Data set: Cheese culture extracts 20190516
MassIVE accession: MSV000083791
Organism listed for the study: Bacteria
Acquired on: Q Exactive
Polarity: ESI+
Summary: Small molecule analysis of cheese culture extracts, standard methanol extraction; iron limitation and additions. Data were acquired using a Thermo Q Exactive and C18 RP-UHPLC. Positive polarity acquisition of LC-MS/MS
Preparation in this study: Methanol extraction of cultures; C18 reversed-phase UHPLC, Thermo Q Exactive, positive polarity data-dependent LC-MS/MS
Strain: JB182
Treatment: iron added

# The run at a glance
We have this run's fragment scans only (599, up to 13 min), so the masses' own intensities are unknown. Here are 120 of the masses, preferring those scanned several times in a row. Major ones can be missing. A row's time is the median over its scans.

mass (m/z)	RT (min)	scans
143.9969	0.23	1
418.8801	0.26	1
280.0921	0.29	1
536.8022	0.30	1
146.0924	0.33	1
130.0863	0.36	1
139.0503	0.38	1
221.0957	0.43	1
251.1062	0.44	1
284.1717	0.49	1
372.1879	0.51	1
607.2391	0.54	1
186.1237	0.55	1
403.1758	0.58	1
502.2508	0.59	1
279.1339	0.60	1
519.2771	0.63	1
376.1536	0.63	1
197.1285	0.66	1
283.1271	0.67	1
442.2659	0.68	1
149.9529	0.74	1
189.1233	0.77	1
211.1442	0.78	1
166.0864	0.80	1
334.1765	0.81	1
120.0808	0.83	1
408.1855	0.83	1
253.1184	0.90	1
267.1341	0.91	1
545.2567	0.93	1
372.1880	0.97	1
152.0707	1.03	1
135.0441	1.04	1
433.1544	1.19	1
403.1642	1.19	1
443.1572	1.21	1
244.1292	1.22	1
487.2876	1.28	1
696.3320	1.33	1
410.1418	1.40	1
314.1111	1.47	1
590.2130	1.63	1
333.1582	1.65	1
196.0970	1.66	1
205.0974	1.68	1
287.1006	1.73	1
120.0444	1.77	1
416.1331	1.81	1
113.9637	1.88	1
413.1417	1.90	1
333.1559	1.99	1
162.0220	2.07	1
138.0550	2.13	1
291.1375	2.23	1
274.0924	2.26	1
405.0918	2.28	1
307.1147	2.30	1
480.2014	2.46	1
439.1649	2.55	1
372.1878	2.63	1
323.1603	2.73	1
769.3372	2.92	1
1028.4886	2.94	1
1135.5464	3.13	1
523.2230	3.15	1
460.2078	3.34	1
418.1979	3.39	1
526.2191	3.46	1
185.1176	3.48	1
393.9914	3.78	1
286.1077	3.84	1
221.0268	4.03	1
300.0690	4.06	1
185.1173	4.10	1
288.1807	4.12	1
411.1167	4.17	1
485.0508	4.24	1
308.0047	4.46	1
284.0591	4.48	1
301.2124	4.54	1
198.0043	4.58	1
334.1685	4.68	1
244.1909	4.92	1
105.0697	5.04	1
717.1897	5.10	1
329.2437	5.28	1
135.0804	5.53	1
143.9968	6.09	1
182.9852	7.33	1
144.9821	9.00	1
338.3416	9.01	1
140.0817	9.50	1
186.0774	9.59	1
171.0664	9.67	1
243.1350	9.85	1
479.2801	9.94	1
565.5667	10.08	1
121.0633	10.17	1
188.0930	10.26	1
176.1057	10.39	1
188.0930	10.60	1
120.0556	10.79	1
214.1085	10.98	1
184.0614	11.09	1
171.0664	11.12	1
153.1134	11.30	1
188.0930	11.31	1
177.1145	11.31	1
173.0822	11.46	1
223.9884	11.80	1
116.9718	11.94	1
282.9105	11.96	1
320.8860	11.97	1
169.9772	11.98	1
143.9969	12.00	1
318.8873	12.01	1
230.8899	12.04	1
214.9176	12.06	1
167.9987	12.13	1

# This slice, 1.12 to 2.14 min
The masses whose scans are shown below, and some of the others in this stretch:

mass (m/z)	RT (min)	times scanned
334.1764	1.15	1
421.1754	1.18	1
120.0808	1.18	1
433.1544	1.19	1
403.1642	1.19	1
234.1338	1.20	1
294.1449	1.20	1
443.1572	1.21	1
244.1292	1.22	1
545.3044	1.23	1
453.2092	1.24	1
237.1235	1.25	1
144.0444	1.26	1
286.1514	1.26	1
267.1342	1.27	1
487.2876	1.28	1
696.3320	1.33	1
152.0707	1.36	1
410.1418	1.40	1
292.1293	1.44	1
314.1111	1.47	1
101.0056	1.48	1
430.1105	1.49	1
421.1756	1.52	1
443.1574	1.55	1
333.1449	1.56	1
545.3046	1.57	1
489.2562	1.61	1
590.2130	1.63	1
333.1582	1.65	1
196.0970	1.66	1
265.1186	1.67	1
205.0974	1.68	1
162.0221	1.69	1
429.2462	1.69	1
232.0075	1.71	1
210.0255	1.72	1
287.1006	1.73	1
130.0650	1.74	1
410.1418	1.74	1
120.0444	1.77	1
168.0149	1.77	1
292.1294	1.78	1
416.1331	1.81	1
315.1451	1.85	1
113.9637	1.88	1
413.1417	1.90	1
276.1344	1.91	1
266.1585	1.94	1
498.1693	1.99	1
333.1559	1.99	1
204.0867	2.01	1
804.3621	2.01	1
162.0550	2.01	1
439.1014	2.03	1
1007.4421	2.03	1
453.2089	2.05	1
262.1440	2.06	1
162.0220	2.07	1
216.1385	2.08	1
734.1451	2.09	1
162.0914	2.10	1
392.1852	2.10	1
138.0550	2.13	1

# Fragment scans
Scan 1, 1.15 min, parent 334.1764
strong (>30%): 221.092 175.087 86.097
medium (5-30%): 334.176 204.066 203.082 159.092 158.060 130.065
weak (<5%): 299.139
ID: C17H24N3O4+; most likely C17H23N3O4 as [M+H]+. No structure assigned. Likely class: Carboxylic acids and derivatives.
Assigned peaks:
86.097 C5H12N+
130.065 C9H8N+
158.060 C10H8NO+
159.092 C10H11N2+
175.087 C10H11N2O+
203.082 C11H11N2O2+
204.066 C11H10NO3+
221.092 C11H13N2O3+
334.176 C17H24N3O4+ (precursor)
Possible structures for C17H23N3O4 [M+H]+ (probability):
11% CC(C)CC(N)C(=O)NC(CC1C(=O)Nc2ccccc21)C(=O)O (in silico)
89% other

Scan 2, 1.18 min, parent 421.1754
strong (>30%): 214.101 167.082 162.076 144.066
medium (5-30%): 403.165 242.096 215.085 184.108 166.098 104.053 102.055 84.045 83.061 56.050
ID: C16H29N4O7S+; most likely C16H28N4O7S as [M+H]+. No structure assigned.
Assigned peaks:
56.050 C3H6N+
83.061 C4H7N2+
84.045 C4H6NO+
102.055 C4H8NO2+
104.053 C4H10NS+
144.066 C6H10NO3+
162.076 C6H12NO4+
166.098 C8H12N3O+
167.082 C8H11N2O2+
184.108 C8H14N3O2+
214.101 C9H16N3OS+
215.085 C9H15N2O2S+
242.096 C10H16N3O2S+
403.165 C16H27N4O6S+ (H2O lost)
Possible structures for C16H28N4O7S [M+H]+ (probability):
19% COC(=O)C(CCC(=O)O)NC(=O)C(CCSC)NC(=O)C(N)CCC(N)=O (in silico)
81% other

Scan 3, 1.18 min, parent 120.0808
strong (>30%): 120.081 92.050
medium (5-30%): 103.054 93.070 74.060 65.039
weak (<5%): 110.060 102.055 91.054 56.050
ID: Ion formula C8H10N+; adduct and structure open. Possibly formed in the source.
Assigned peaks:
56.050 C3H6N+ (C5H4 lost)
65.039 C5H5+ (C3H5N lost)
91.054 C7H7+ (CH3N lost)
92.050 C6H6N+ (C2H4 lost)
93.070 C7H9+ (HCN lost)
103.054 C8H7+ (NH3 lost)
120.081 C8H10N+ (precursor)

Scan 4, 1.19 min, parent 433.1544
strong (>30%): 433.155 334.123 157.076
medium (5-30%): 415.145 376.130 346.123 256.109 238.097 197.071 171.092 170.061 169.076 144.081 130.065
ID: Formula candidates: C20H25N4O5S+ 0.74. The first would be C20H24N4O5S as [M+H]+. Under C20H25N4O5S+: fragments: 415.145 C20H23N4O4S+, 346.123 C17H20N3O3S+, 334.123 C16H20N3O3S+, 256.109 C14H14N3O2+, 238.097 C14H12N3O+, 171.092 C11H11N2+, 157.076 C10H9N2+, 144.081 C10H10N+, 130.065 C9H8N+. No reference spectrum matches.

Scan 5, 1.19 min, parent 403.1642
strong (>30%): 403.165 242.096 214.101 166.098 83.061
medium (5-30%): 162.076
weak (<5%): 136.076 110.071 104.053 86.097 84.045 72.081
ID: Elutes with scan 2, and together they fit one molecule, C16H28N4O7S, as [M+H]+ there and [M+H-H2O]+ here. The ion is then C16H27N4O6S+.
Assigned peaks:
72.081 C4H10N+
83.061 C4H7N2+
104.053 C4H10NS+
162.076 C6H12NO4+
166.098 C8H12N3O+
214.101 C9H16N3OS+
242.096 C10H16N3O2S+
403.165 C16H27N4O6S+ (precursor)

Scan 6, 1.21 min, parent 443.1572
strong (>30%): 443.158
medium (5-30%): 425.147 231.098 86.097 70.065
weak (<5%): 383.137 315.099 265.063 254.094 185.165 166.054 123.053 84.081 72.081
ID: Comes out with scan 2, and the two masses fit one molecule, C16H28N4O7S, as [M+H]+ there and [M+Na]+ here. So this ion is probably C16H28N4NaO7S+.
Assigned peaks:
70.065 C4H8N+
72.081 C4H10N+
84.081 C5H10N+
86.097 C5H12N+
123.053 C4H8N2NaO+
166.054 C5H12NO3S+
185.165 C10H21N2O+
231.098 C9H15N2O5+
315.099 C11H20N2NaO5S+
383.137 C14H24N4NaO5S+ (C2H4O2 lost)
425.147 C16H26N4NaO6S+ (H2O lost)
443.158 C16H28N4NaO7S+ (precursor)

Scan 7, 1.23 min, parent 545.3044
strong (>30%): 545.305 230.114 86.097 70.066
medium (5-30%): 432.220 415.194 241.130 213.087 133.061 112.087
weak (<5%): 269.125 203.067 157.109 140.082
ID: C22H41N8O8+; most likely C22H40N8O8 as [M+H]+. No structure assigned. Likely class: Polypeptides.
Assigned peaks:
70.066 C4H8N+
86.097 C5H12N+
112.087 C5H10N3+
133.061 C4H9N2O3+
140.082 C6H10N3O+
157.109 C6H13N4O+
213.087 C9H13N2O4+
230.114 C9H16N3O4+
241.130 C10H17N4O3+
415.194 C16H27N6O7+
432.220 C16H30N7O7+
545.305 C22H41N8O8+ (precursor)

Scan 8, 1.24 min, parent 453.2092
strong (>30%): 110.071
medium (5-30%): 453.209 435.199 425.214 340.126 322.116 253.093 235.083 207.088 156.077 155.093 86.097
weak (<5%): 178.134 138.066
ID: C19H29N6O7+; most likely C19H28N6O7 as [M+H]+. No structure assigned.
Assigned peaks:
86.097 C5H12N+
110.071 C5H8N3+
155.093 C6H11N4O+
156.077 C6H10N3O2+
178.134 C10H16N3+
207.088 C9H11N4O2+
235.083 C10H11N4O3+
253.093 C10H13N4O4+
322.116 C13H16N5O5+
340.126 C13H18N5O6+
425.214 C18H29N6O6+ (CO lost)
435.199 C19H27N6O6+ (H2O lost)
453.209 C19H29N6O7+ (precursor)

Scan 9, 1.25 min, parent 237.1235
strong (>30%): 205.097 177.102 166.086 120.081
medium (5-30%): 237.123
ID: Ion formula C12H17N2O3+; adduct and structure open.
Assigned peaks:
120.081 C8H10N+
166.086 C9H12NO2+ (C3H5NO lost)
177.102 C10H13N2O+ (C2H4O2 lost)
205.097 C11H13N2O2+ (CH4O lost)
237.123 C12H17N2O3+ (precursor)

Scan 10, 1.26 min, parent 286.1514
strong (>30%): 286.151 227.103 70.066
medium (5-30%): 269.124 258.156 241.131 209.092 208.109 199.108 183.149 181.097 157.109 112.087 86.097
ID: Ion formula C11H20N5O4+; adduct and structure open. Likely class: Carboxylic acids and derivatives.
Assigned peaks:
70.066 C4H8N+
86.097 C5H12N+
112.087 C5H10N3+
157.109 C6H13N4O+
181.097 C9H13N2O2+
183.149 C10H19N2O+
199.108 C9H15N2O3+ (C2H5N3O lost)
208.109 C10H14N3O2+ (CH6N2O2 lost)
209.092 C10H13N2O3+ (CH7N3O lost)
227.103 C10H15N2O4+ (CH5N3 lost)
258.156 C10H20N5O3+ (CO lost)
269.124 C11H17N4O4+ (NH3 lost)
286.151 C11H20N5O4+ (precursor)
Possible structures for C11H19N5O4 [M+H]+ (probability):
40% cyclo(L-arginyl-glutamyl), N=C(N)NCCCC1NC(=O)C(CCC(=O)O)NC1=O
4% NC(N)=NCCCC(NC(=O)C1CCC(=O)N1)C(=O)O
3% CC1OC(=O)C(CCCNC(=N)N)NC(=O)CNC1=O (in silico)
53% other

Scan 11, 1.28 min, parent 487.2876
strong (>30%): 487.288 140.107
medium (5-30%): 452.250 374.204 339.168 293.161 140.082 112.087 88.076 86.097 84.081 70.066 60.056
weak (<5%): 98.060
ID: Small ions: 140.107 C8H14NO+, 140.082 C6H10N3O+, 112.087 C5H10N3+, 88.076 C4H10NO+, 86.097 C5H12N+, 84.081 C5H10N+, 70.066 C4H8N+. Commonly read as 70.066 (proline immonium), though other structures fit. Formula candidates: C21H39N6O7+ 0.19. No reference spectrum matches.

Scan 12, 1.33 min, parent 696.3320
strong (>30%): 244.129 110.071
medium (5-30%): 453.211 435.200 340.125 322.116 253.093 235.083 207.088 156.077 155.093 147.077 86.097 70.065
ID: C29H46N9O11+; most likely C29H45N9O11 as [M+H]+. No structure assigned.
Assigned peaks:
70.065 C4H8N+
86.097 C5H12N+
110.071 C5H8N3+
147.077 C5H11N2O3+
155.093 C6H11N4O+
156.077 C6H10N3O2+
207.088 C9H11N4O2+
235.083 C10H11N4O3+
244.129 C10H18N3O4+
253.093 C10H13N4O4+
435.200 C19H27N6O6+
453.211 C19H29N6O7+

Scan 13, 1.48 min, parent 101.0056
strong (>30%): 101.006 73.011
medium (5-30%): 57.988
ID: Tentative composition C4H5OS+.
Assigned peaks:
73.011 C3H5S+ (CO lost)
101.006 C4H5OS+ (precursor)
Possible structures for C4H6O2S [M+H-H2O]+ (probability):
11% 3-Methylthioacrylic acid, CSC=CC(=O)O
89% other

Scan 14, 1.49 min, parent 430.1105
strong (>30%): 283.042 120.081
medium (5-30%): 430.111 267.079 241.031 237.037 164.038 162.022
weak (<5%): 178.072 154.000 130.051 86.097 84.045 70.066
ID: C17H24N3O6S2+; most likely C17H23N3O6S2 as [M+H]+. No structure assigned. Likely class: Carboxylic acids and derivatives.
Assigned peaks:
84.045 C4H6NO+
120.081 C8H10N+
162.022 C5H8NO3S+
164.038 C5H10NO3S+
267.079 C12H15N2O3S+
430.111 C17H24N3O6S2+ (precursor)
Possible structures for C17H23N3O6S2 [M+H]+ (probability):
21% CC(=O)NC(CSSCC(NC(=O)C(N)Cc1ccccc1)C(=O)O)C(=O)O (in silico)
79% other

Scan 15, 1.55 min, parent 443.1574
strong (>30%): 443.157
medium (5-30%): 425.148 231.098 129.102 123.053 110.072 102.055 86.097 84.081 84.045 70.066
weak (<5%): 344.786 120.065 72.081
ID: C16H28N4NaO7S+; most likely C16H28N4O7S as [M+Na]+. No structure assigned. This ion alone may not settle the call.
Assigned peaks:
70.066 C4H8N+
72.081 C4H10N+
84.045 C4H6NO+
84.081 C5H10N+
86.097 C5H12N+
102.055 C4H8NO2+
110.072 C5H8N3+
120.065 C4H10NO3+
123.053 C4H8N2NaO+
129.102 C6H13N2O+
231.098 C9H15N2O5+
425.148 C16H26N4NaO6S+ (H2O lost)
443.157 C16H28N4NaO7S+ (precursor)

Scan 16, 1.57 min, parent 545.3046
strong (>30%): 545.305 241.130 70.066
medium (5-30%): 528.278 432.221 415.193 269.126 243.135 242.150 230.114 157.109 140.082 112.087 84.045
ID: Ion formula C22H41N8O8+; adduct and structure open. Likely class: Polypeptides.
Assigned peaks:
70.066 C4H8N+
84.045 C4H6NO+
112.087 C5H10N3+
140.082 C6H10N3O+
157.109 C6H13N4O+
230.114 C9H16N3O4+
241.130 C10H17N4O3+
242.150 C11H20N3O3+
269.126 C12H13N8+
415.193 C16H27N6O7+
432.221 C16H30N7O7+
528.278 C22H38N7O8+ (NH3 lost)
545.305 C22H41N8O8+ (precursor)

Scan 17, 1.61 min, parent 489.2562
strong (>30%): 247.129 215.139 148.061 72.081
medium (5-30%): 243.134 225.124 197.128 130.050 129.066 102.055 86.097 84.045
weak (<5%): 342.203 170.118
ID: C21H37N4O9+; most likely C21H36N4O9 as [M+H]+. No structure assigned. Likely class: Polypeptides.
Assigned peaks:
72.081 C4H10N+
84.045 C4H6NO+
86.097 C5H12N+
102.055 C4H8NO2+
129.066 C5H9N2O2+
130.050 C5H8NO3+
148.061 C5H10NO4+
197.128 C10H17N2O2+
215.139 C10H19N2O3+
225.124 C11H17N2O3+
243.134 C11H19N2O4+
247.129 C10H19N2O5+
342.203 C16H28N3O5+
Possible structures for C21H36N4O9 [M+H]+ (probability):
6% CC(C)CC(NC(=O)C(N)CCC(=O)O)C(=O)NC(C(=O)NC(CCC(=O)O)C(=O)O)C(C)C (in silico)
4% CCC(C)C(NC(=O)C(N)CCC(=O)O)C(=O)NC(C(=O)NC(CCC(=O)O)C(=O)O)C(C)C (in silico)
90% other

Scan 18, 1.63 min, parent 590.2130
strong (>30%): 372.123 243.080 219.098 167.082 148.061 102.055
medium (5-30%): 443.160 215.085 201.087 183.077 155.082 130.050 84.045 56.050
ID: C23H36N5O11S+; most likely C23H35N5O11S as [M+H]+. No structure assigned. Likely class: Polypeptides.
Assigned peaks:
56.050 C3H6N+
84.045 C4H6NO+
102.055 C4H8NO2+
130.050 C5H8NO3+
148.061 C5H10NO4+
155.082 C7H11N2O2+
167.082 C8H11N2O2+
183.077 C8H11N2O3+
201.087 C8H13N2O4+
219.098 C8H15N2O5+
372.123 C15H22N3O6S+
443.160 C18H27N4O7S+
Possible structures for C23H35N5O11S [M+H]+ (probability):
23% CSCCC(NC(=O)C1CCC(=O)N1)C(=O)NC(CCC(=O)O)C(=O)NC(C)C(=O)NC(CCC(=O)O)C(=O)O (in silico)
77% other

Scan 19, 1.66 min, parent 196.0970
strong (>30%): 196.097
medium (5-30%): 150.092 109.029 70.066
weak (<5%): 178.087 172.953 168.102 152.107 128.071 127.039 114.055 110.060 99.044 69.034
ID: Ion formula C10H14NO3+; adduct and structure open.
Assigned peaks:
69.034 C4H5O+
70.066 C4H8N+
99.044 C5H7O2+ (C5H7NO lost)
109.029 C6H5O2+ (C4H9NO lost)
114.055 C5H8NO2+ (C5H6O lost)
127.039 C6H7O3+ (C4H7N lost)
128.071 C6H10NO2+ (C4H4O lost)
150.092 C9H12NO+ (CH2O2 lost)
152.107 C9H14NO+ (CO2 lost)
168.102 C9H14NO2+ (CO lost)
178.087 C10H12NO2+ (H2O lost)
196.097 C10H14NO3+ (precursor)

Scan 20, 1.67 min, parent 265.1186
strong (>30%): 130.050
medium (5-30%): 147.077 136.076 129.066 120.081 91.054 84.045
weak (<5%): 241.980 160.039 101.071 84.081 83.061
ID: Putatively Phenylacetylglutamine (C13H16N2O4, [M+H]+): N=C(O)CCC(N=C(O)Cc1ccccc1)C(=O)O.
Assigned peaks:
83.061 C4H7N2+
84.045 C4H6NO+
91.054 C7H7+ benzyl/tropylium
101.071 C4H9N2O+
129.066 C5H9N2O2+
130.050 C5H8NO3+
136.076 C8H10NO+
147.077 C5H11N2O3+

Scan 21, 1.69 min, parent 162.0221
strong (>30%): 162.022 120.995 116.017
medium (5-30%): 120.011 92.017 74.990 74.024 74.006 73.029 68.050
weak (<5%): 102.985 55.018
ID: Ion formula C5H8NO3S+; adduct and structure open. Likely class: Carboxylic acids and derivatives. Possibly formed in the source.
Assigned peaks:
68.050 C4H6N+ (CH2O3S lost)
73.029 C3H5O2+ (C2H3NOS lost)
74.006 C2H4NS+ (C3H4O3 lost)
74.024 C2H4NO2+ (C3H4OS lost)
74.990 C2H3OS+ (C3H5NO2 lost)
92.017 C2H6NOS+ (C3H2O2 lost)
102.985 C3H3O2S+ (C2H5NO lost)
116.017 C4H6NOS+ (CH2O2 lost)
120.011 C3H6NO2S+ (C2H2O lost)
120.995 C3H5O3S+ (C2H3N lost)
162.022 C5H8NO3S+ (precursor)

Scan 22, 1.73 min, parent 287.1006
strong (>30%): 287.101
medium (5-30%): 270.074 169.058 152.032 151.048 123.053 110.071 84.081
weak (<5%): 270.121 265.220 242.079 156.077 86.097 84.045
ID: Elutes with scan 20, and together they fit one molecule, C13H16N2O4, as [M+H]+ there and [M+Na]+ here. Likely Phenylacetylglutamine, NC(=O)CCC(NC(=O)Cc1ccccc1)C(=O)O (C13H16N2O4, [M+Na]+). Likely class: Carboxylic acids and derivatives.
Assigned peaks:
84.045 C4H6NO+
84.081 C5H10N+
86.097 C5H12N+
123.053 C4H8N2NaO+
151.048 C5H8N2NaO2+
152.032 C5H7NNaO3+
169.058 C5H10N2NaO3+
242.079 C12H13NNaO3+ (CH3NO lost)
270.074 C13H13NNaO4+ (NH3 lost)
287.101 C13H16N2NaO4+ (precursor)
Possible structures for C13H16N2O4 [M+Na]+ (probability):
89% Phenylacetylglutamine, NC(=O)CCC(NC(=O)Cc1ccccc1)C(=O)O
11% other

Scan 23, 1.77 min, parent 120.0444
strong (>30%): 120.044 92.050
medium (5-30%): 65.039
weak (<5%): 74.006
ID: C7H6NO+; most likely C7H5NO as [M+H]+. No structure assigned.
Assigned peaks:
65.039 C5H5+ (C2HNO lost)
92.050 C6H6N+ (CO lost)
120.044 C7H6NO+ (precursor)
Possible structures for C7H5NO [M+H]+ (probability):
44% 2-Hydroxybenzonitrile, N#Cc1ccccc1O
15% 4-Hydroxybenzonitrile, N#Cc1ccc(O)cc1
4% Anthranil, c1ccc2nocc2c1
37% other

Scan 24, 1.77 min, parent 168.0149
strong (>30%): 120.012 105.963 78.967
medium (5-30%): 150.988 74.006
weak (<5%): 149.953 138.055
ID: Likely S-Methylthiocysteine, CSSCC(N)C(=O)O (C4H9NO2S2, [M+H]+). Likely class: Carboxylic acids and derivatives.
Assigned peaks:
74.006 C2H4NS+ (C2H6O2S lost)
78.967 CH3S2+ (C3H7NO2 lost)
120.012 C3H6NO2S+ (CH4S lost)
150.988 C4H7O2S2+ (NH3 lost)
Possible structures for C4H9NO2S2 [M+H]+ (probability):
71% S-Methylthiocysteine, CSSCC(N)C(=O)O
29% other

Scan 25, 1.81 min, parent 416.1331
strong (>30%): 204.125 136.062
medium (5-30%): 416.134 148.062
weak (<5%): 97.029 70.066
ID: C15H23N5O7P+; most likely C15H22N5O7P as [M+H]+. No structure assigned. Likely class: Purine nucleotides.
Assigned peaks:
97.029 C5H5O2+
136.062 C5H6N5+
148.062 C6H6N5+
204.125 C10H14N5+
416.134 C15H23N5O7P+ (precursor)
Possible structures for C15H22N5O7P [M+H]+ (probability):
13% CC(C)=CCNc1ncnc2c1ncn2C1OC(CO)C(OP(=O)(O)O)C1O (in silico)
3% CC(C)=CCNc1ncnc2c1ncn2C1OC(CO)C(O)C1OP(=O)(O)O (in silico)
84% other

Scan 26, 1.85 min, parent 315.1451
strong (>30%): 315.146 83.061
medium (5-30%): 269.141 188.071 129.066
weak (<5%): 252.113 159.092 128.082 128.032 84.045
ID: C16H19N4O3+; most likely C16H18N4O3 as [M+H]+. No structure assigned. Likely class: Carboxylic acids and derivatives.
Assigned peaks:
83.061 C4H7N2+
84.045 C4H6NO+
128.082 C5H10N3O+
129.066 C5H9N2O2+
159.092 C10H11N2+
188.071 C11H10NO2+
269.141 C15H17N4O+ (CH2O2 lost)
315.146 C16H19N4O3+ (precursor)
Possible structures (probability):
7% NC1=NC(C(=O)NC(Cc2c[nH]c3ccccc23)C(=O)O)CC1 as [M+H]+ (in silico)
4% Glutaminyl-tryptophan, NC(=O)CCC(N)C(=O)NC(Cc1c[nH]c2ccccc12)C(=O)O as [M+H-H2O]+
89% other

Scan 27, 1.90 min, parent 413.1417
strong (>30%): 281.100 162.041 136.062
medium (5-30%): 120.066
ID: Level 2: N6-Threonylcarbamoyladenosine | C15H20N6O8 | [M+H]+ | OC1C(CO)OC(n2cnc3c(NC(=O)NC(C(=O)O)C(C)O)ncnc32)C1O. (Purine nucleosides).
Assigned peaks:
120.066 C4H10NO3+
136.062 C5H6N5+ protonated adenine
162.041 C6H4N5O+
281.100 C10H13N6O4+

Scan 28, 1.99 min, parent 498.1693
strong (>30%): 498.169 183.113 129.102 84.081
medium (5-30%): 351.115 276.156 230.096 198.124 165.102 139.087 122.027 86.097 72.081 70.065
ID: Small ions: 165.102 C9H13N2O+, 139.087 C7H11N2O+, 129.102 C6H13N2O+, 86.097 C5H12N+, 84.081 C5H10N+, 72.081 C4H10N+, 70.065 C4H8N+. Commonly read as 86.097 (leucine or isoleucine immonium), 84.081 (lysine or pipecolate immonium), though other structures fit. Formula candidates: C25H28N3O6S+ 0.47. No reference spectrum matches.

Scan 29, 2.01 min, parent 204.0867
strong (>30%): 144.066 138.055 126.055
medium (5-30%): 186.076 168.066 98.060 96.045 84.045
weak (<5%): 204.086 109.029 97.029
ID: Ion formula C8H14NO5+; adduct and structure open. Likely class: Organooxygen compounds.
Assigned peaks:
84.045 C4H6NO+
96.045 C5H6NO+
98.060 C5H8NO+
126.055 C6H8NO2+ (C2H6O3 lost)
138.055 C7H8NO2+
144.066 C6H10NO3+ (C2H4O2 lost)
168.066 C8H10NO3+ (2 H2O lost)
186.076 C8H12NO4+ (H2O lost)
204.086 C8H14NO5+ (precursor)

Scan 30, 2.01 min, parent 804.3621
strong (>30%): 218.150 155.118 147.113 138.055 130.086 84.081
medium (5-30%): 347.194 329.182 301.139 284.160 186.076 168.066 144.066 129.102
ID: Small ions: 168.066 C8H10NO3+, 155.118 C8H15N2O+, 147.113 C6H15N2O2+, 144.066 C6H10NO3+, 138.055 C7H8NO2+, 130.086 C6H12NO2+, 129.102 C6H13N2O+, 84.081 C5H10N+. Commonly read as 84.081 (lysine or pipecolate immonium), though other structures fit. No confident formula. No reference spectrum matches.

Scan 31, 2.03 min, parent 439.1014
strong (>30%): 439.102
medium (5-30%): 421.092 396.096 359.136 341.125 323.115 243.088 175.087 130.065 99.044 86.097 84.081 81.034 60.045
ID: C17H20N4O8P+; most likely C17H19N4O8P as [M+H]+. No structure assigned. Likely class: Pteridines and derivatives.
Assigned peaks:
60.045 C2H6NO+
81.034 C5H5O+
84.081 C5H10N+
86.097 C5H12N+
99.044 C5H7O2+
130.065 C9H8N+
175.087 C10H11N2O+
243.088 C12H11N4O2+
323.115 C15H20N2O4P+
341.125 C17H17N4O4+ (H3PO4 lost)
359.136 C17H19N4O5+ (HPO3 lost)
396.096 C16H19N3O7P+ (HNCO lost)
421.092 C17H18N4O7P+ (H2O lost)
439.102 C17H20N4O8P+ (precursor)
Possible structures (probability):
27% Cc1cc2nc3c(O)nc(=O)nc-3n(CC(O)C(O)C3COP(=O)(O)O3)c2cc1C as [M+H]+
11% flavin mononucleotide, Cc1cc2nc3c(O)nc(=O)nc-3n(CC(O)C(O)C(O)COP(=O)(O)O)c2cc1C as [M+H-H2O]+
4% Cc1cc2nc3c(=O)[nH]c(=O)nc-3n(CC(O)C(OP(=O)(O)O)C(O)CO)c2cc1C as [M+H-H2O]+
58% other

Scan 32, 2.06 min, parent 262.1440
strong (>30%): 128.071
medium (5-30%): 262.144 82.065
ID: Ion formula C15H20NO3+; adduct and structure open.
Assigned peaks:
82.065 C5H8N+
128.071 C6H10NO2+
262.144 C15H20NO3+ (precursor)

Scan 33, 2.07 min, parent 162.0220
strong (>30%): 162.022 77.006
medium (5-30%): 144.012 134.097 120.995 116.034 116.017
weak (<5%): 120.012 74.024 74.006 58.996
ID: Ion formula C5H8NO3S+; adduct and structure open.
Assigned peaks:
74.024 C2H4NO2+ (C3H4OS lost)
77.006 C2H5OS+ (C3H3NO2 lost)
116.017 C4H6NOS+ (CH2O2 lost)
116.034 C4H6NO3+ (CH2S lost)
120.012 C3H6NO2S+ (C2H2O lost)
120.995 C3H5O3S+ (C2H3N lost)
144.012 C5H6NO2S+ (H2O lost)
162.022 C5H8NO3S+ (precursor)

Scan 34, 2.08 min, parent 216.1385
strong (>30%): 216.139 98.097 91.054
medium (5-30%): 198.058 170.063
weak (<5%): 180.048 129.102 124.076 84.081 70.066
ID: Ion formula C14H18NO+; adduct and structure open.
Assigned peaks:
91.054 C7H7+
98.097 C6H12N+
124.076 C7H10NO+ (C7H8 lost)
216.139 C14H18NO+ (precursor)

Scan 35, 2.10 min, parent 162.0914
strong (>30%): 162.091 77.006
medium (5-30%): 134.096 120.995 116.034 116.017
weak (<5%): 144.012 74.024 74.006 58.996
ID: Losses from the precursor: CO to 134.096. Small ions: 134.096 C9H12N+. No confident formula. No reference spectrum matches.

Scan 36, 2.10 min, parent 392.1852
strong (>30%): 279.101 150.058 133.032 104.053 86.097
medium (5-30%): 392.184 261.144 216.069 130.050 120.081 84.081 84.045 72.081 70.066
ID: C16H30N3O6S+; most likely C16H29N3O6S as [M+H]+. No structure assigned. Likely class: Carboxylic acids and derivatives.
Assigned peaks:
70.066 C4H8N+
72.081 C4H10N+
84.045 C4H6NO+
84.081 C5H10N+
86.097 C5H12N+
104.053 C4H10NS+
120.081 C8H10N+
130.050 C5H8NO3+
133.032 C5H9O2S+
150.058 C5H12NO2S+
216.069 C9H14NO3S+
261.144 C11H21N2O5+
279.101 C10H19N2O5S+
392.184 C16H30N3O6S+ (precursor)
Possible structures for C16H29N3O6S [M+H]+ (probability):
8% CCC(C)C(N)C(=O)NC(CCC(=O)NC(CCSC)C(=O)O)C(=O)O (in silico)
6% CSCCC(NC(=O)CCC(NC(=O)C(N)CC(C)C)C(=O)O)C(=O)O (in silico)
86% other

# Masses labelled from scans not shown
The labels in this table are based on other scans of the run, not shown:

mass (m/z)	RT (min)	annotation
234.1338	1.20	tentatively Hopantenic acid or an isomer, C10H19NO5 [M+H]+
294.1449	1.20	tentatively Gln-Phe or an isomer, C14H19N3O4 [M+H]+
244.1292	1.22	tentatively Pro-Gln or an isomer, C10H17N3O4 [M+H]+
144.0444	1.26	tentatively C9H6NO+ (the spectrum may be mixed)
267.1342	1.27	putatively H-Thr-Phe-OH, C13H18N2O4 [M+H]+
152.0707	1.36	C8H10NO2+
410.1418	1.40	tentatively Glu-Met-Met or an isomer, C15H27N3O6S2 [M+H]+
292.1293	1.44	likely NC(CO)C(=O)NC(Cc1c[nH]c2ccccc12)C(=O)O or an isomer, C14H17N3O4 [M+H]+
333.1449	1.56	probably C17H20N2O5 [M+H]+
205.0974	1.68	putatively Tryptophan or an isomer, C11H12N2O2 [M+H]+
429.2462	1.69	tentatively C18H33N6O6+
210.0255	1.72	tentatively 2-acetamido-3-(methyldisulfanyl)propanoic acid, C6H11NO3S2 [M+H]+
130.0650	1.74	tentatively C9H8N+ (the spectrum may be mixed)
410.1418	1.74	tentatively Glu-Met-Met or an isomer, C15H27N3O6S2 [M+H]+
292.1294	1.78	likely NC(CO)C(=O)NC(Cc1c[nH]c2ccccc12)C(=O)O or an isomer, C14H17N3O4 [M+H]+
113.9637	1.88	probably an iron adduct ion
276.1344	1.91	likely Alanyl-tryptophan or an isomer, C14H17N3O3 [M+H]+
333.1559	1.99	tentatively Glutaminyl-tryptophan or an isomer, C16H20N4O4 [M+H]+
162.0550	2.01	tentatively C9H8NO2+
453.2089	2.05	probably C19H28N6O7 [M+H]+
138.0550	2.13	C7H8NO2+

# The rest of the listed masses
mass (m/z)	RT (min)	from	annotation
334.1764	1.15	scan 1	probably C17H23N3O4 [M+H]+
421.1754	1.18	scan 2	probably C16H28N4O7S [M+H]+
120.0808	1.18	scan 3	C8H10N+
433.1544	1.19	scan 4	unknown
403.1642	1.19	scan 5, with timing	probably [M+H-H2O]+ of the molecule that gives 421.1754 (C16H28N4O7S)
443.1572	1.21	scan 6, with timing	probably [M+Na]+ of the molecule that gives 421.1754 (C16H28N4O7S)
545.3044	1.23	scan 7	probably C22H40N8O8 [M+H]+
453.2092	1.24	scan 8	probably C19H28N6O7 [M+H]+
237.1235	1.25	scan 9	C12H17N2O3+
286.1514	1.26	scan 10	C11H20N5O4+
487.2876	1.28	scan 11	unknown
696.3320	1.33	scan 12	probably C29H45N9O11 [M+H]+
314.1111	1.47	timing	probably [M+Na]+ of the molecule that gives 292.1293 (likely NC(CO)C(=O)NC(Cc1c[nH]c2ccccc12)C(=O)O or an isomer)
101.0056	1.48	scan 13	tentatively C4H5OS+
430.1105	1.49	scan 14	probably C17H23N3O6S2 [M+H]+
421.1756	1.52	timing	probably [M+H]+ of the molecule that gives 443.1574 (C16H28N4O7S)
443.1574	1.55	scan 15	probably C16H28N4O7S [M+Na]+
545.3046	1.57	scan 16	C22H41N8O8+
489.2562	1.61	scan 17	probably C21H36N4O9 [M+H]+
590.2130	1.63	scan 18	probably C23H35N5O11S [M+H]+
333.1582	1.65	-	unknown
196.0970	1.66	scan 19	C10H14NO3+
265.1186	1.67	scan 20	putatively Phenylacetylglutamine, C13H16N2O4 [M+H]+
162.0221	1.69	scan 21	C5H8NO3S+
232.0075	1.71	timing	probably [M+Na]+ of the molecule that gives 210.0255 (C6H11NO3S2)
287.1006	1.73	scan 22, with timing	probably [M+Na]+ of the molecule that gives 265.1186 (putatively Phenylacetylglutamine)
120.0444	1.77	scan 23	probably C7H5NO [M+H]+
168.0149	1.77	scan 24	likely S-Methylthiocysteine, C4H9NO2S2 [M+H]+
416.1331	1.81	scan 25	probably C15H22N5O7P [M+H]+
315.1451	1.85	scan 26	probably C16H18N4O3 [M+H]+
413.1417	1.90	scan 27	putatively N6-Threonylcarbamoyladenosine, C15H20N6O8 [M+H]+
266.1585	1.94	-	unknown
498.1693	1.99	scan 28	unknown
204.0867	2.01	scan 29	C8H14NO5+
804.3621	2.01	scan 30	unknown
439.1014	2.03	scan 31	probably C17H19N4O8P [M+H]+
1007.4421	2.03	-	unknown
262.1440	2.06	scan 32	C15H20NO3+
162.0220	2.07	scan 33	C5H8NO3S+
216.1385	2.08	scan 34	C14H18NO+
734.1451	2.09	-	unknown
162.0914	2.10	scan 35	unknown
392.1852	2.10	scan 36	probably C16H29N3O6S [M+H]+

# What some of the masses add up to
- At 1.18 min, 3 masses probably come from one molecule, C16H28N4O7S: 421.1754 [M+H]+, 443.1572 [M+Na]+ and 403.1642 [M+H-H2O]+.
- At 1.44 min, 2 masses probably come from one molecule, likely NC(CO)C(=O)NC(Cc1c[nH]c2ccccc12)C(=O)O or an isomer (C14H17N3O4): 292.1293 [M+H]+ and 314.1111 [M+Na]+.
- At 1.55 min, 2 masses probably come from one molecule, C16H28N4O7S: 443.1574 [M+Na]+ and 421.1756 [M+H]+.
- At 1.67 min, 2 masses probably come from one molecule, putatively Phenylacetylglutamine (C13H16N2O4): 265.1186 [M+H]+ and 287.1006 [M+Na]+.
- At 1.72 min, 2 masses probably come from one molecule, tentatively 2-acetamido-3-(methyldisulfanyl)propanoic acid (C6H11NO3S2): 210.0255 [M+H]+ and 232.0075 [M+Na]+.